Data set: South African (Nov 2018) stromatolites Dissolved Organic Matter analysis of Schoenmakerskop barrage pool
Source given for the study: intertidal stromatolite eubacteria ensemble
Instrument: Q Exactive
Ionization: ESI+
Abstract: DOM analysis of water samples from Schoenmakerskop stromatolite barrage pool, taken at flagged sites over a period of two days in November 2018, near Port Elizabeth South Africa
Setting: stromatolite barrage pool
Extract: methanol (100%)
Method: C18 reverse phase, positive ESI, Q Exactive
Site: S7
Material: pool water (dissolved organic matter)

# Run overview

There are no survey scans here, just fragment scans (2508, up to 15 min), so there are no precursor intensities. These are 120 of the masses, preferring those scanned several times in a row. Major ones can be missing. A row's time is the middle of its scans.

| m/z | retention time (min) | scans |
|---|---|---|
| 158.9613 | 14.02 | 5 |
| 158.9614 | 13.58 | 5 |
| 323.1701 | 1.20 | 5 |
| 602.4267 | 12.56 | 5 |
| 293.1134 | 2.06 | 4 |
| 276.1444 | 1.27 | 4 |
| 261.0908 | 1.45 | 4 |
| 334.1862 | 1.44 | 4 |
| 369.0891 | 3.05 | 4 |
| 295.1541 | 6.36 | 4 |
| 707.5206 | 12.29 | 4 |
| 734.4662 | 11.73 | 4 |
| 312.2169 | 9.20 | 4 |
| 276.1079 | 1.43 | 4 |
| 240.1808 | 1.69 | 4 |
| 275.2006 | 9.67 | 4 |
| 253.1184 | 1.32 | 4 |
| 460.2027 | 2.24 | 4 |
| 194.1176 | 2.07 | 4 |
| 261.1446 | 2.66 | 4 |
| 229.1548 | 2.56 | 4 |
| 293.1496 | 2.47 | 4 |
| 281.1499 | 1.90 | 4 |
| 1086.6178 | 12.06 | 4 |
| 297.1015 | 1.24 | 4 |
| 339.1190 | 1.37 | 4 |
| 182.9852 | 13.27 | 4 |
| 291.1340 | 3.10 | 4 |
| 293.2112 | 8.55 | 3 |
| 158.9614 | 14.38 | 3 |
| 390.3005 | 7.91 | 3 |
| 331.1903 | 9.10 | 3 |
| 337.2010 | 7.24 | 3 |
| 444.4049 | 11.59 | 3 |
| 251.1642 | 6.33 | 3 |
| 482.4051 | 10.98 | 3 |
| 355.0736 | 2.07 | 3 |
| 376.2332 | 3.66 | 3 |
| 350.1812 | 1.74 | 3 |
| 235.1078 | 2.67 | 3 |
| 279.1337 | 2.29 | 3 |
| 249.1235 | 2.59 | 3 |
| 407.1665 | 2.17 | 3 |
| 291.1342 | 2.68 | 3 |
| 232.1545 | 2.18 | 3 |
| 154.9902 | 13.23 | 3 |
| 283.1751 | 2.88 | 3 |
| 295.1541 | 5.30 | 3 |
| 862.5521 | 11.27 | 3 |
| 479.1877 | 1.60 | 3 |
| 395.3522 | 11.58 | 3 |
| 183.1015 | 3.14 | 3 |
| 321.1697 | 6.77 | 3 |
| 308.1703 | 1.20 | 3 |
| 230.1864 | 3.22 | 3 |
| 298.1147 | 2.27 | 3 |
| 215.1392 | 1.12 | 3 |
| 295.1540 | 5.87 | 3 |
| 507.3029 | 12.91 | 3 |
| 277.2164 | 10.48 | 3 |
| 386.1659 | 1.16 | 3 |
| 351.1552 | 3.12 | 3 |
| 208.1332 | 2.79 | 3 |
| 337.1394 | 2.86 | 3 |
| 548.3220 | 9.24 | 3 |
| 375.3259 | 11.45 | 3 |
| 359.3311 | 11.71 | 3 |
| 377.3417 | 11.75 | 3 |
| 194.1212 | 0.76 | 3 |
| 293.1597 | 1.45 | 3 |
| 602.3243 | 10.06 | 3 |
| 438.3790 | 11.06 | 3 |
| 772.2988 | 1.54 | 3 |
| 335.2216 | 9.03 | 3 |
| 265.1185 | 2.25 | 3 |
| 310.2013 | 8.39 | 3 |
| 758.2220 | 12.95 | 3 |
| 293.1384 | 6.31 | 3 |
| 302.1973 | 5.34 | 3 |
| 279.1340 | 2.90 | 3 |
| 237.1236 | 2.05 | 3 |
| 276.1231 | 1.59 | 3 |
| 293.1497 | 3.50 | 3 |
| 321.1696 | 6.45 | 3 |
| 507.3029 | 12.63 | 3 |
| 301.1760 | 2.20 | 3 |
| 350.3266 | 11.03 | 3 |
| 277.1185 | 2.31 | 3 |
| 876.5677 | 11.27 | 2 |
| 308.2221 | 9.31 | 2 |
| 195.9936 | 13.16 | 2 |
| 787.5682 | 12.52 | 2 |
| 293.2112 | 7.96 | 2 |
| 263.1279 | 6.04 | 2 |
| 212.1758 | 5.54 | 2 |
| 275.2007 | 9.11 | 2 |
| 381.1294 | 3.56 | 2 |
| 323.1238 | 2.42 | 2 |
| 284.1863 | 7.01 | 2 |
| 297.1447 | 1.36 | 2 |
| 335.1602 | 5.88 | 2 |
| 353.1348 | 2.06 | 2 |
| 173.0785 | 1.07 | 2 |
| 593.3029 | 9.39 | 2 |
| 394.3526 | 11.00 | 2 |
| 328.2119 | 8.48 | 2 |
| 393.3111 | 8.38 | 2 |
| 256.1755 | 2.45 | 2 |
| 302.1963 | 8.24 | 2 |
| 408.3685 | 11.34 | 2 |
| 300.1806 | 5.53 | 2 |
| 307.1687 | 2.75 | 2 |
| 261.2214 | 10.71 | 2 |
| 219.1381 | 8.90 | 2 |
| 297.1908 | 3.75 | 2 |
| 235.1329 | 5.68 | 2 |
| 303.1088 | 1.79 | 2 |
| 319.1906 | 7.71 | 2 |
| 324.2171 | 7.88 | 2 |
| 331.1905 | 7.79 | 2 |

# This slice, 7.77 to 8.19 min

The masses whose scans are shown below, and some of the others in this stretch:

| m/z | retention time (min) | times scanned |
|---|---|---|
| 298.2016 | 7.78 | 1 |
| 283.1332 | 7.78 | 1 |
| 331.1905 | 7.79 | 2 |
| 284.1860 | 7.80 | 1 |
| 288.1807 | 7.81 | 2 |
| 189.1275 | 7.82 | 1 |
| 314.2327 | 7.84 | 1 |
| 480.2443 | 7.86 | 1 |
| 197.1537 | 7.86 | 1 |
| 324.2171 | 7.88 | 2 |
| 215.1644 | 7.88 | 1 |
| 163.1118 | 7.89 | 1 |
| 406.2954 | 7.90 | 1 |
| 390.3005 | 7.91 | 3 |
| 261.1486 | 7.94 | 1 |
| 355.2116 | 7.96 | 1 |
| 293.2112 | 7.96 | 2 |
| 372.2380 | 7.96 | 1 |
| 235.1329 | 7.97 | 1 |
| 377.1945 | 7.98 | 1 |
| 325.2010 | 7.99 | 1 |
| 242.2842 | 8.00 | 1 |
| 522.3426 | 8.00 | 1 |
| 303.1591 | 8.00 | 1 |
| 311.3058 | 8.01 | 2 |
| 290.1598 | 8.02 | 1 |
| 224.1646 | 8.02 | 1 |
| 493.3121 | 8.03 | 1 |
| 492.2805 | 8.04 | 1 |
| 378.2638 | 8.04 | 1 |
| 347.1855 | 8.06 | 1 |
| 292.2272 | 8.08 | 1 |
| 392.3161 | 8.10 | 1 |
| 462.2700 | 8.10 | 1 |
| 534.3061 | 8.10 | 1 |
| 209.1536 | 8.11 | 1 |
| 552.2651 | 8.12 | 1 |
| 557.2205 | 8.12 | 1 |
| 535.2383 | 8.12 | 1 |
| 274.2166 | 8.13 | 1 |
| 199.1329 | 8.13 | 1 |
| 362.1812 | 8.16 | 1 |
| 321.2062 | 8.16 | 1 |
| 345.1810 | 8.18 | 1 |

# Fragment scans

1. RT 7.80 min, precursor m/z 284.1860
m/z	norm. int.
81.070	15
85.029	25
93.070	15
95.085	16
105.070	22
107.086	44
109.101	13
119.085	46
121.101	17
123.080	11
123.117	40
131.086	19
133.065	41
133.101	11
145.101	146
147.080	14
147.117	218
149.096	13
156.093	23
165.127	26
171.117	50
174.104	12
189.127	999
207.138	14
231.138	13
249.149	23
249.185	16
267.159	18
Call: Composition C15H26NO4+; not identified further.
Fragment ions: 189.127: C13H17O+; 171.117: C13H15+; 147.117: C11H15+; 133.065: C9H9O+; 123.117: C9H15+; 119.085: C9H11+; 107.086: C8H11+

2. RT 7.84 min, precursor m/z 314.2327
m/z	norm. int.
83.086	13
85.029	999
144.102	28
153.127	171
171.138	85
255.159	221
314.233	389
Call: [M+H]+ of CAR 10:1, C17H31NO4 (rule-based lipid annotation).
Fragment ions: 314.233: precursor; 255.159: C14H23O4+ (C3H9N lost); 171.138: C10H19O2+; 153.127: C10H17O+; 85.029: C4H5O2+

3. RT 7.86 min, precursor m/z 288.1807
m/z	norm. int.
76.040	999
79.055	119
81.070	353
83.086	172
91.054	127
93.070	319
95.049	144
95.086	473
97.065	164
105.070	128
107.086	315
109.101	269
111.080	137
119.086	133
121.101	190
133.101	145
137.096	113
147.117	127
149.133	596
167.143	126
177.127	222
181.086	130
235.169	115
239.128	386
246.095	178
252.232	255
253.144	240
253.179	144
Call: Likely formula C14H25NO5 ([M+H]+, ion C14H26NO5+). Class: Carboxylic acids and derivatives.
Possible structures for C14H25NO5 [M+H]+ (probability): 0.16 O=C(O)CCCCCCCCCCC(=O)NCC(=O)O (in silico); 0.84 something else
Fragment ions: 253.144: C14H21O4+ (H2O + NH3 lost); 239.128: C13H19O4+; 177.127: C12H17O+; 167.143: C11H19O+; 149.133: C11H17+; 147.117: C11H15+; 137.096: C9H13O+; 119.086: C9H11+; 111.080: C7H11O+; 109.101: C8H13+; 107.086: C8H11+; 105.070: C8H9+; 97.065: C6H9O+; 95.086: C7H11+; 95.049: C6H7O+; 93.070: C7H9+; 91.054: C7H7+; 83.086: C6H11+; 81.070: C6H9+; 79.055: C6H7+; 76.040: C2H6NO2+

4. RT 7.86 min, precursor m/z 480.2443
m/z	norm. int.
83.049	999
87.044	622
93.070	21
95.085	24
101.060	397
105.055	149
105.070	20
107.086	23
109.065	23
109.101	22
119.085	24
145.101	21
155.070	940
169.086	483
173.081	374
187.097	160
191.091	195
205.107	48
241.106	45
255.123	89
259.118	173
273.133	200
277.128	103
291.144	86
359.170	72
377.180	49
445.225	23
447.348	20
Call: Likely formula C21H34O11 ([M+NH4]+, ion C21H38NO11+). Class: Carboxylic acids and derivatives.
Fragment ions: 377.180: C17H29O9+; 359.170: C17H27O8+; 291.144: C13H23O7+; 277.128: C12H21O7+; 273.133: C13H21O6+; 259.118: C12H19O6+; 255.123: C13H19O5+; 241.106: C12H17O5+; 205.107: C9H17O5+; 191.091: C8H15O5+; 187.097: C9H15O4+; 173.081: C8H13O4+; 169.086: C9H13O3+; 155.070: C8H11O3+; 105.055: C4H9O3+; 101.060: C5H9O2+; 87.044: C4H7O2+; 83.049: C5H7O+

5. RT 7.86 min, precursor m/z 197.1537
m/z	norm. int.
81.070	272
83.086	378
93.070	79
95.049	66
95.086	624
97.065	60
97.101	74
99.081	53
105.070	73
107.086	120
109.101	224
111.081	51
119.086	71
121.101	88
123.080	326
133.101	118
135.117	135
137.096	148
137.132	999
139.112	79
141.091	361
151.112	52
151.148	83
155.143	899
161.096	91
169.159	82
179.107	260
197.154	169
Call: Composition C12H21O2+; not identified further.
Fragment ions: 197.154: precursor; 169.159: C11H21O+ (CO lost); 155.143: C10H19O+ (C2H2O lost); 151.148: C11H19+ (CH2O2 lost); 151.112: C10H15O+ (C2H6O lost); 141.091: C8H13O2+ (C4H8 lost); 139.112: C9H15O+ (C3H6O lost); 137.132: C10H17+ (C2H4O2 lost); 137.096: C9H13O+ (C3H8O lost); 135.117: C10H15+ (C2H6O2 lost); 119.086: C9H11+; 111.081: C7H11O+ (C5H10O lost); 109.101: C8H13+ (C4H8O2 lost); 107.086: C8H11+ (C4H10O2 lost); 105.070: C8H9+; 99.081: C6H11O+ (C6H10O lost); 97.101: C7H13+; 97.065: C6H9O+; 95.086: C7H11+; 95.049: C6H7O+; 93.070: C7H9+; 83.086: C6H11+; 81.070: C6H9+

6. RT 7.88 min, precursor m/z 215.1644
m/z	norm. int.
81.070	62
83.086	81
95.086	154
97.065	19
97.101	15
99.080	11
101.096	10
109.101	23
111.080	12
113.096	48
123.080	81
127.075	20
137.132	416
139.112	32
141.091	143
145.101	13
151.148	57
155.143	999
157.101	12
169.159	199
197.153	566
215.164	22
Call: Likely formula C12H22O3 ([M+H]+, ion C12H23O3+).
Fragment ions: 215.164: precursor; 197.153: C12H21O2+ (H2O lost); 169.159: C11H21O+ (CH2O2 lost); 155.143: C10H19O+ (C2H4O2 lost); 151.148: C11H19+ (CH2O2 + H2O lost); 141.091: C8H13O2+ (C4H10O lost); 137.132: C10H17+ (C2H6O3 lost); 113.096: C7H13O+; 95.086: C7H11+; 83.086: C6H11+; 81.070: C6H9+

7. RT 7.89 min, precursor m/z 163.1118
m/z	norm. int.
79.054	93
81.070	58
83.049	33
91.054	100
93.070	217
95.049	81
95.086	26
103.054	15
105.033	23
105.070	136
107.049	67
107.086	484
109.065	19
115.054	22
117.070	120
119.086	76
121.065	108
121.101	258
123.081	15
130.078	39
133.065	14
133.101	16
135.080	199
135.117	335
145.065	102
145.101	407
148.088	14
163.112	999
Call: Composition C11H15O+; not identified further.
Fragment ions: 163.112: precursor; 135.117: C10H15+ (CO lost); 121.065: C8H9O+ (C3H6 lost); 119.086: C9H11+ (C2H4O lost); 117.070: C9H9+ (C2H6O lost); 115.054: C9H7+; 109.065: C7H9O+ (C4H6 lost); 107.086: C8H11+ (C3H4O lost); 107.049: C7H7O+ (C4H8 lost); 105.070: C8H9+ (C3H6O lost); 105.033: C7H5O+ (C4H10 lost); 95.086: C7H11+ (C4H4O lost); 95.049: C6H7O+ (C5H8 lost); 93.070: C7H9+ (C4H6O lost); 91.054: C7H7+ (C4H8O lost); 83.049: C5H7O+ (C6H8 lost); 81.070: C6H9+ (C5H6O lost); 79.054: C6H7+ (C5H8O lost)

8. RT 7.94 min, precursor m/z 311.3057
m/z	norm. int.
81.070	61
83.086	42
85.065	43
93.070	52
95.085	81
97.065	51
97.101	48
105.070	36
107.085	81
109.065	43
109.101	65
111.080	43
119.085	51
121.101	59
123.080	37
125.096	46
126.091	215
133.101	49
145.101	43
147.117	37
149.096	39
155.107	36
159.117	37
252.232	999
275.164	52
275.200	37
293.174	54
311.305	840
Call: Tentative composition C19H39N2O+.
Fragment ions: 311.305: precursor; 252.232: C16H30NO+ (C3H9N lost); 126.091: C7H12NO+; 125.096: C8H13O+; 119.085: C9H11+; 111.080: C7H11O+; 109.101: C8H13+; 109.065: C7H9O+; 107.085: C8H11+; 97.101: C7H13+; 97.065: C6H9O+; 95.085: C7H11+; 93.070: C7H9+; 85.065: C5H9O+; 83.086: C6H11+; 81.070: C6H9+

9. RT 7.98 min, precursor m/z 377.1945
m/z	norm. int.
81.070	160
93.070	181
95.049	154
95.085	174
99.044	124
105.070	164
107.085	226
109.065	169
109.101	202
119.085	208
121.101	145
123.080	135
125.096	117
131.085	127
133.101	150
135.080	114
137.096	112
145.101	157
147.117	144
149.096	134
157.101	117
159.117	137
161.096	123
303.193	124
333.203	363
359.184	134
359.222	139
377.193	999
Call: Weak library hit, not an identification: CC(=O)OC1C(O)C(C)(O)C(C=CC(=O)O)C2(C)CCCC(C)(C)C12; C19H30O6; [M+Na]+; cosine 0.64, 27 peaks. No confident formula. Precursor loses H2O to 359.184, CO2 to 333.203, C2H2O3 to 303.193. Small ions: 159.117 C12H15+, 157.101 C12H13+, 149.096 C10H13O+, 147.117 C11H15+, 137.096 C9H13O+, 131.085 C10H11+, 125.096 C8H13O+, 119.085 C9H11+, 109.101 C8H13+, 109.065 C7H9O+, 107.085 C8H11+, 105.070 C8H9+, 99.044 C5H7O2+, 95.085 C7H11+, 95.049 C6H7O+, 93.070 C7H9+, 81.070 C6H9+.

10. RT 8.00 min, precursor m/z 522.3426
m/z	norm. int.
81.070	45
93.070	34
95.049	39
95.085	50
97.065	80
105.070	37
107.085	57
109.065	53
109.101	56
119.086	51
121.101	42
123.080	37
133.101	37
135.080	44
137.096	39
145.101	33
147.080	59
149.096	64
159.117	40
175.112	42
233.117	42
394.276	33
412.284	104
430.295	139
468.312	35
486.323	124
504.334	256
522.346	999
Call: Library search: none. No confident formula. Small ions: 159.117 C12H15+, 149.096 C10H13O+, 137.096 C9H13O+, 119.086 C9H11+, 109.101 C8H13+, 109.065 C7H9O+, 107.085 C8H11+, 105.070 C8H9+, 97.065 C6H9O+, 95.085 C7H11+, 95.049 C6H7O+, 93.070 C7H9+, 81.070 C6H9+.

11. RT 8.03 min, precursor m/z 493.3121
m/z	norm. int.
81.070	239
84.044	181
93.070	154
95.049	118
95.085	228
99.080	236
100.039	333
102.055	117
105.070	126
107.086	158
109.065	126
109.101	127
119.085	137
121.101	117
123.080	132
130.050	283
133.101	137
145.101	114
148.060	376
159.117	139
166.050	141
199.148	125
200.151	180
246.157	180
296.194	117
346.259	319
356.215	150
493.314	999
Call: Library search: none. Tentative formulas, best first: C23H45N2O9+ 0.46. Small ions: 159.117 C12H15+, 148.060 C5H10NO4+, 130.050 C5H8NO3+, 119.085 C9H11+, 109.101 C8H13+, 109.065 C7H9O+, 107.086 C8H11+, 105.070 C8H9+, 102.055 C4H8NO2+, 100.039 C4H6NO2+, 99.080 C6H11O+, 95.085 C7H11+, 95.049 C6H7O+, 93.070 C7H9+, 84.044 C4H6NO+, 81.070 C6H9+. Possible markers: 84.044 (glutamate or glutamine fragment).

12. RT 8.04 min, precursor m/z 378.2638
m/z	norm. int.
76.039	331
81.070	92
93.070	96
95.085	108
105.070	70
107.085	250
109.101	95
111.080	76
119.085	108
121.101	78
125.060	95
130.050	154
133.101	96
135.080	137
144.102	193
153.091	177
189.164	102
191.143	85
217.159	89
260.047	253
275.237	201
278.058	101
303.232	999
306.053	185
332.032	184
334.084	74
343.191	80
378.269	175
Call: Composition C22H36NO4+; not identified further.
Fragment ions: 303.232: C20H31O2+ (C2H5NO2 lost); 275.237: C19H31O+; 217.159: C15H21O+; 191.143: C13H19O+; 189.164: C14H21+; 153.091: C9H13O2+; 144.102: C7H14NO2+; 130.050: C5H8NO3+; 125.060: C7H9O2+; 119.085: C9H11+; 111.080: C7H11O+; 109.101: C8H13+; 107.085: C8H11+; 105.070: C8H9+; 95.085: C7H11+; 93.070: C7H9+; 81.070: C6H9+; 76.039: C2H6NO2+

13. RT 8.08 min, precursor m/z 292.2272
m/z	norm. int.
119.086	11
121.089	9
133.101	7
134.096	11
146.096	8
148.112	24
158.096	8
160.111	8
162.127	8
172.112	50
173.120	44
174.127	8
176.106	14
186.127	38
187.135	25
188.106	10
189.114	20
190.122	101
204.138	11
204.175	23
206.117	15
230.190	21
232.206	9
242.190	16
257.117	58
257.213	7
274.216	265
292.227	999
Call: Likely formula C18H29NO2 ([M+H]+, ion C18H30NO2+).
Fragment ions: 292.227: precursor; 274.216: C18H28NO+ (H2O lost); 242.190: C17H24N+; 230.190: C16H24N+ (C2H6O2 lost); 206.117: C12H16NO2+ (C6H14 lost); 204.175: C14H22N+ (C4H8O2 lost); 204.138: C13H18NO+ (C5H12O lost); 190.122: C12H16NO+; 176.106: C11H14NO+; 173.120: C12H15N+•; 148.112: C10H14N+; 134.096: C9H12N+

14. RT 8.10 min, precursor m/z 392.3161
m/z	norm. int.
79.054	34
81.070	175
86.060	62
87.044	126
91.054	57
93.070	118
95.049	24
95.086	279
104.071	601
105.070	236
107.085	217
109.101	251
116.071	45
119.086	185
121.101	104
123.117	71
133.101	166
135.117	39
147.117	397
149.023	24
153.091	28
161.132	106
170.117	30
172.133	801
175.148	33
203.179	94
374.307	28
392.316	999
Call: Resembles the [M+H]+ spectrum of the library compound (CC(NCCCC(=O)O)C1CCC2C3CCC4CC(O)CCC4(C)C3CCC12C, m/z 406.3316); the precursor differs by -CH2. Likely C24H41NO3, observed as [M+H]+. Treat the relationship as a lead only.
Fragment ions: 392.316: precursor; 203.179: C15H23+; 175.148: C13H19+; 161.132: C12H17+; 147.117: C11H15+; 135.117: C10H15+; 123.117: C9H15+; 119.086: C9H11+; 109.101: C8H13+; 107.085: C8H11+; 105.070: C8H9+; 104.071: C4H10NO2+; 95.086: C7H11+; 93.070: C7H9+; 91.054: C7H7+; 87.044: C4H7O2+; 86.060: C4H8NO+; 81.070: C6H9+; 79.054: C6H7+

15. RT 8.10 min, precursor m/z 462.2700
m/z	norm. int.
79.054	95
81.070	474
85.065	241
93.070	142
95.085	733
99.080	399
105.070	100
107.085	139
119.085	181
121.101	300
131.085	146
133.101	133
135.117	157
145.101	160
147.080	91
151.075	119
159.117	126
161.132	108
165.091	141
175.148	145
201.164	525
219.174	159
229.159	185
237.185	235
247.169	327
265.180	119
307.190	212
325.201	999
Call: Likely formula C22H36O9 ([M+NH4]+, ion C22H40NO9+).
Fragment ions: 325.201: C18H29O5+; 265.180: C16H25O3+; 247.169: C16H23O2+; 237.185: C15H25O2+; 229.159: C16H21O+; 219.174: C15H23O+; 201.164: C15H21+; 175.148: C13H19+; 165.091: C10H13O2+; 161.132: C12H17+; 159.117: C12H15+; 151.075: C9H11O2+; 147.080: C10H11O+; 135.117: C10H15+; 131.085: C10H11+; 119.085: C9H11+; 107.085: C8H11+; 105.070: C8H9+; 99.080: C6H11O+; 95.085: C7H11+; 93.070: C7H9+; 85.065: C5H9O+; 81.070: C6H9+; 79.054: C6H7+

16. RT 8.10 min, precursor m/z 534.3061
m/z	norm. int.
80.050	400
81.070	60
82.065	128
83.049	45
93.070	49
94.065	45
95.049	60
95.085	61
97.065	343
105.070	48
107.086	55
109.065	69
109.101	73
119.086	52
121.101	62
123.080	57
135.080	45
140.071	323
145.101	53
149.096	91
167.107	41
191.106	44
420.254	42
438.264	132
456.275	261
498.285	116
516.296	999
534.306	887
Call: Likely formula C29H43NO8 ([M+H]+, ion C29H44NO8+).
Fragment ions: 534.306: precursor; 516.296: C29H42NO7+ (H2O lost); 498.285: C29H40NO6+ (2 H2O lost); 456.275: C27H38NO5+ (C2H6O3 lost); 438.264: C27H36NO4+; 420.254: C27H34NO3+; 191.106: C12H15O2+; 167.107: C10H15O2+; 149.096: C10H13O+; 140.071: C7H10NO2+; 119.086: C9H11+; 109.101: C8H13+; 109.065: C7H9O+; 107.086: C8H11+; 105.070: C8H9+; 97.065: C6H9O+; 95.085: C7H11+; 95.049: C6H7O+; 94.065: C6H8N+; 93.070: C7H9+; 83.049: C5H7O+; 82.065: C5H8N+; 81.070: C6H9+; 80.050: C5H6N+

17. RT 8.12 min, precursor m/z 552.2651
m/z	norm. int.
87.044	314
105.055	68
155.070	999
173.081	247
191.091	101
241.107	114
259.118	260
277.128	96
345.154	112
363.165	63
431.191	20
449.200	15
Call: [M+NH4]+ of C24H38O13, probably CC(O)CC(=O)OC(C)CC(=O)OC(C)CC(=O)OC(C)CC(=O)OC(C)CC(=O)OC(C)CC(=O)O. Class: Carboxylic acids and derivatives.
Possible structures for C24H38O13 [M+NH4]+ (probability): 0.76 CC(O)CC(=O)OC(C)CC(=O)OC(C)CC(=O)OC(C)CC(=O)OC(C)CC(=O)OC(C)CC(=O)O; 0.24 something else
Fragment ions: 363.165: C16H27O9+; 345.154: C16H25O8+; 277.128: C12H21O7+; 259.118: C12H19O6+; 241.107: C12H17O5+; 191.091: C8H15O5+; 173.081: C8H13O4+; 155.070: C8H11O3+; 105.055: C4H9O3+; 87.044: C4H7O2+

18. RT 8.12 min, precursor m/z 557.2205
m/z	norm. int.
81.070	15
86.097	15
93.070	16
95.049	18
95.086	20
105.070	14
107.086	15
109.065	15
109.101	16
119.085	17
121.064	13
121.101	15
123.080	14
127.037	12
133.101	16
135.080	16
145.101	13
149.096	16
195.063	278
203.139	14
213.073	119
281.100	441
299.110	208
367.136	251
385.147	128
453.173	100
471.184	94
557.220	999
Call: Elutes with scan 17, and together they fit one molecule, C24H38O13, as [M+NH4]+ there and [M+Na]+ here. [M+Na]+ of C24H38O13, probably CC(O)CC(=O)OC(C)CC(=O)OC(C)CC(=O)OC(C)CC(=O)OC(C)CC(=O)OC(C)CC(=O)O. Class: Carboxylic acids and derivatives.
Possible structures for C24H38O13 [M+Na]+ (probability): 0.78 CC(O)CC(=O)OC(C)CC(=O)OC(C)CC(=O)OC(C)CC(=O)OC(C)CC(=O)OC(C)CC(=O)O; 0.22 something else
Fragment ions: 557.220: precursor; 471.184: C20H32NaO11+ (C4H6O2 lost); 453.173: C20H30NaO10+; 385.147: C16H26NaO9+; 367.136: C16H24NaO8+; 299.110: C12H20NaO7+; 281.100: C12H18NaO6+; 213.073: C8H14NaO5+; 195.063: C8H12NaO4+; 95.086: C7H11+; 95.049: C6H7O+

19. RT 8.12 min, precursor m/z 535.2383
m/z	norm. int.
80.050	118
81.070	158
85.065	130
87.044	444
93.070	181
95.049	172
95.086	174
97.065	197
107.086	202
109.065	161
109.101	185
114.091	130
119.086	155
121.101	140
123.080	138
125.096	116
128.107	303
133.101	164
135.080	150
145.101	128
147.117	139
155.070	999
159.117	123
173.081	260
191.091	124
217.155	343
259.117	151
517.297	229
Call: Tentatively CC(O)CC(=O)OC(C)CC(=O)OC(C)CC(=O)OC(C)CC(=O)OC(C)CC(=O)OC(C)CC(=O)O (C24H38O13, [M+H]+).
Possible structures for C24H38O13 [M+H]+ (probability): 0.69 CC(O)CC(=O)OC(C)CC(=O)OC(C)CC(=O)OC(C)CC(=O)OC(C)CC(=O)OC(C)CC(=O)O; 0.31 something else
Fragment ions: 259.117: C12H19O6+; 191.091: C8H15O5+; 173.081: C8H13O4+; 159.117: C12H15+; 155.070: C8H11O3+; 147.117: C11H15+; 125.096: C8H13O+; 119.086: C9H11+; 109.101: C8H13+; 109.065: C7H9O+; 107.086: C8H11+; 97.065: C6H9O+; 95.086: C7H11+; 95.049: C6H7O+; 93.070: C7H9+; 87.044: C4H7O2+; 85.065: C5H9O+; 81.070: C6H9+

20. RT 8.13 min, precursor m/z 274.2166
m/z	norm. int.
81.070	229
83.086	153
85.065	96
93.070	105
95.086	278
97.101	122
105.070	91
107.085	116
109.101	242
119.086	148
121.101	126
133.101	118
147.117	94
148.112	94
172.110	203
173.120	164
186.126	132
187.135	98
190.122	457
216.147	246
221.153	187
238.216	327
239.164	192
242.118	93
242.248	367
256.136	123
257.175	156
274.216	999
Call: Tentative composition C18H28NO+.
Fragment ions: 274.216: precursor; 190.122: C12H16NO+ (C6H12 lost); 187.135: C13H17N+•; 173.120: C12H15N+•; 148.112: C10H14N+; 147.117: C11H15+; 119.086: C9H11+; 109.101: C8H13+; 107.085: C8H11+; 105.070: C8H9+; 97.101: C7H13+; 95.086: C7H11+; 93.070: C7H9+; 85.065: C5H9O+; 83.086: C6H11+; 81.070: C6H9+

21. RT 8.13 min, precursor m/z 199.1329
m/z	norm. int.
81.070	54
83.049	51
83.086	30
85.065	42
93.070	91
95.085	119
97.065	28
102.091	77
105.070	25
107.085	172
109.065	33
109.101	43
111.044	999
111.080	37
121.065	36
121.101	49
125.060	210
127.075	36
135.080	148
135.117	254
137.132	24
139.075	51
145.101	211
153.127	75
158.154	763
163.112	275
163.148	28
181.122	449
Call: Likely formula C11H18O3 ([M+H]+, ion C11H19O3+).
Fragment ions: 181.122: C11H17O2+ (H2O lost); 163.112: C11H15O+ (2 H2O lost); 153.127: C10H17O+ (CH2O2 lost); 139.075: C8H11O2+ (C3H8O lost); 135.117: C10H15+ (CH2O2 + H2O lost); 125.060: C7H9O2+ (C4H10O lost); 111.044: C6H7O2+ (C5H12O lost); 109.101: C8H13+ (C3H6O3 lost); 107.085: C8H11+ (C3H8O3 lost); 95.085: C7H11+; 93.070: C7H9+; 85.065: C5H9O+; 83.049: C5H7O+; 81.070: C6H9+

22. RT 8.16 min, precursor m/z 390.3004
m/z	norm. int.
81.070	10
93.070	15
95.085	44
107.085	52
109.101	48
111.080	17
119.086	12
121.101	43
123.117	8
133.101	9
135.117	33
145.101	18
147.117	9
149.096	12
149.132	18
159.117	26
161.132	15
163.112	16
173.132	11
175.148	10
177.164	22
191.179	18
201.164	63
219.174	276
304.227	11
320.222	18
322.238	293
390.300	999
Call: Composition C24H40NO3+; not identified further.
Fragment ions: 390.300: precursor; 322.238: C19H32NO3+ (C5H8 lost); 320.222: C19H30NO3+ (C5H10 lost); 219.174: C15H23O+; 201.164: C15H21+; 191.179: C14H23+; 177.164: C13H21+; 163.112: C11H15O+; 161.132: C12H17+; 159.117: C12H15+; 149.132: C11H17+; 149.096: C10H13O+; 135.117: C10H15+; 111.080: C7H11O+; 109.101: C8H13+; 107.085: C8H11+; 95.085: C7H11+; 93.070: C7H9+

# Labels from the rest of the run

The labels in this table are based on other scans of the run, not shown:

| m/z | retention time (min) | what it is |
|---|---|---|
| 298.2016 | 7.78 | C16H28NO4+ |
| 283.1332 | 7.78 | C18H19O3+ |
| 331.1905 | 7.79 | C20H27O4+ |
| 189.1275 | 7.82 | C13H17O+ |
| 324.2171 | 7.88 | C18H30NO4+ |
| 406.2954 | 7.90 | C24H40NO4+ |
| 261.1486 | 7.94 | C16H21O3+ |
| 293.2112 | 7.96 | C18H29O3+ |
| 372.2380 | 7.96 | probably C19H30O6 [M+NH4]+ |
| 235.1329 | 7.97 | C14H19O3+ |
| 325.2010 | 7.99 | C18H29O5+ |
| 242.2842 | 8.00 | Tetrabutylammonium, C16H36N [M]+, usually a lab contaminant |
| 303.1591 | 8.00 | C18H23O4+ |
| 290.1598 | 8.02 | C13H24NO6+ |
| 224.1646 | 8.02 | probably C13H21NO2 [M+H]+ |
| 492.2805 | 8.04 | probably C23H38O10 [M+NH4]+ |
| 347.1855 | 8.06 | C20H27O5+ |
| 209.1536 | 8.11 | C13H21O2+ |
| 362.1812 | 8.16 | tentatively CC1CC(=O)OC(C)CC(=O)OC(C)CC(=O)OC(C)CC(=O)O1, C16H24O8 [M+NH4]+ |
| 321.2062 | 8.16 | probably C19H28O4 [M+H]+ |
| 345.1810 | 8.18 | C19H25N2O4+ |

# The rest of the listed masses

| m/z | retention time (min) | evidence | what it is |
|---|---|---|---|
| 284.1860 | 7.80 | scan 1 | C15H26NO4+ |
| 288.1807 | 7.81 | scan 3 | probably C14H25NO5 [M+H]+ |
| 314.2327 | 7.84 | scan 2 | CAR 10:1, C17H31NO4 [M+H]+ |
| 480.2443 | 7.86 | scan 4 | probably C21H34O11 [M+NH4]+ |
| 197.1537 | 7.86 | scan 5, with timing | probably [M+H-H2O]+ of the molecule that gives 215.1644 (C12H22O3) |
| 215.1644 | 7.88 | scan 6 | probably C12H22O3 [M+H]+ |
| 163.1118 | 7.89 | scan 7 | C11H15O+ |
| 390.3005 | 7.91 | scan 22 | C24H40NO3+ |
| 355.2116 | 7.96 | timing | probably [M+H]+ of the molecule that gives 372.2380 (C19H30O6) |
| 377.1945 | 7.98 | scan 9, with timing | probably [M+Na]+ of the molecule that gives 372.2380 (C19H30O6) |
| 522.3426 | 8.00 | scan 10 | unlabelled |
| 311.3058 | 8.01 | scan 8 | tentatively C19H39N2O+ |
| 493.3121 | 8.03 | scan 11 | unlabelled |
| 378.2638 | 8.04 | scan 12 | C22H36NO4+ |
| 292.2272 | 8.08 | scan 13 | probably C18H29NO2 [M+H]+ |
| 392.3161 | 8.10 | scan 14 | probably C24H41NO3 [M+H]+ |
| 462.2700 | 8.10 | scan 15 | probably C22H36O9 [M+NH4]+ |
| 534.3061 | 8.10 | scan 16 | probably C29H43NO8 [M+H]+ |
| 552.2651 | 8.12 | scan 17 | likely CC(O)CC(=O)OC(C)CC(=O)OC(C)CC(=O)OC(C)CC(=O)OC(C)CC(=O)OC(C)CC(=O)O, C24H38O13 [M+NH4]+, usually a lab contaminant |
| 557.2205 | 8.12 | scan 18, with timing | probably [M+Na]+ of the molecule that gives 552.2651 (C24H38O13), usually a lab contaminant |
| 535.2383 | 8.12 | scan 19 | tentatively CC(O)CC(=O)OC(C)CC(=O)OC(C)CC(=O)OC(C)CC(=O)OC(C)CC(=O)OC(C)CC(=O)O, C24H38O13 [M+H]+, usually a lab contaminant |
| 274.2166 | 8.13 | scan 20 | tentatively C18H28NO+ |
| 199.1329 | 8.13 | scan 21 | probably C11H18O3 [M+H]+ |

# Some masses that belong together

- At 7.88 min, 2 masses probably come from one molecule, C12H22O3: 215.1644 [M+H]+ and 197.1537 [M+H-H2O]+.
- At 7.96 min, 3 masses probably come from one molecule, C19H30O6: 372.2380 [M+NH4]+, 355.2116 [M+H]+ and 377.1945 [M+Na]+.
- At 8.12 min, 2 masses probably come from one molecule, likely CC(O)CC(=O)OC(C)CC(=O)OC(C)CC(=O)OC(C)CC(=O)OC(C)CC(=O)OC(C)CC(=O)O (C24H38O13), usually a lab contaminant: 552.2651 [M+NH4]+ and 557.2205 [M+Na]+.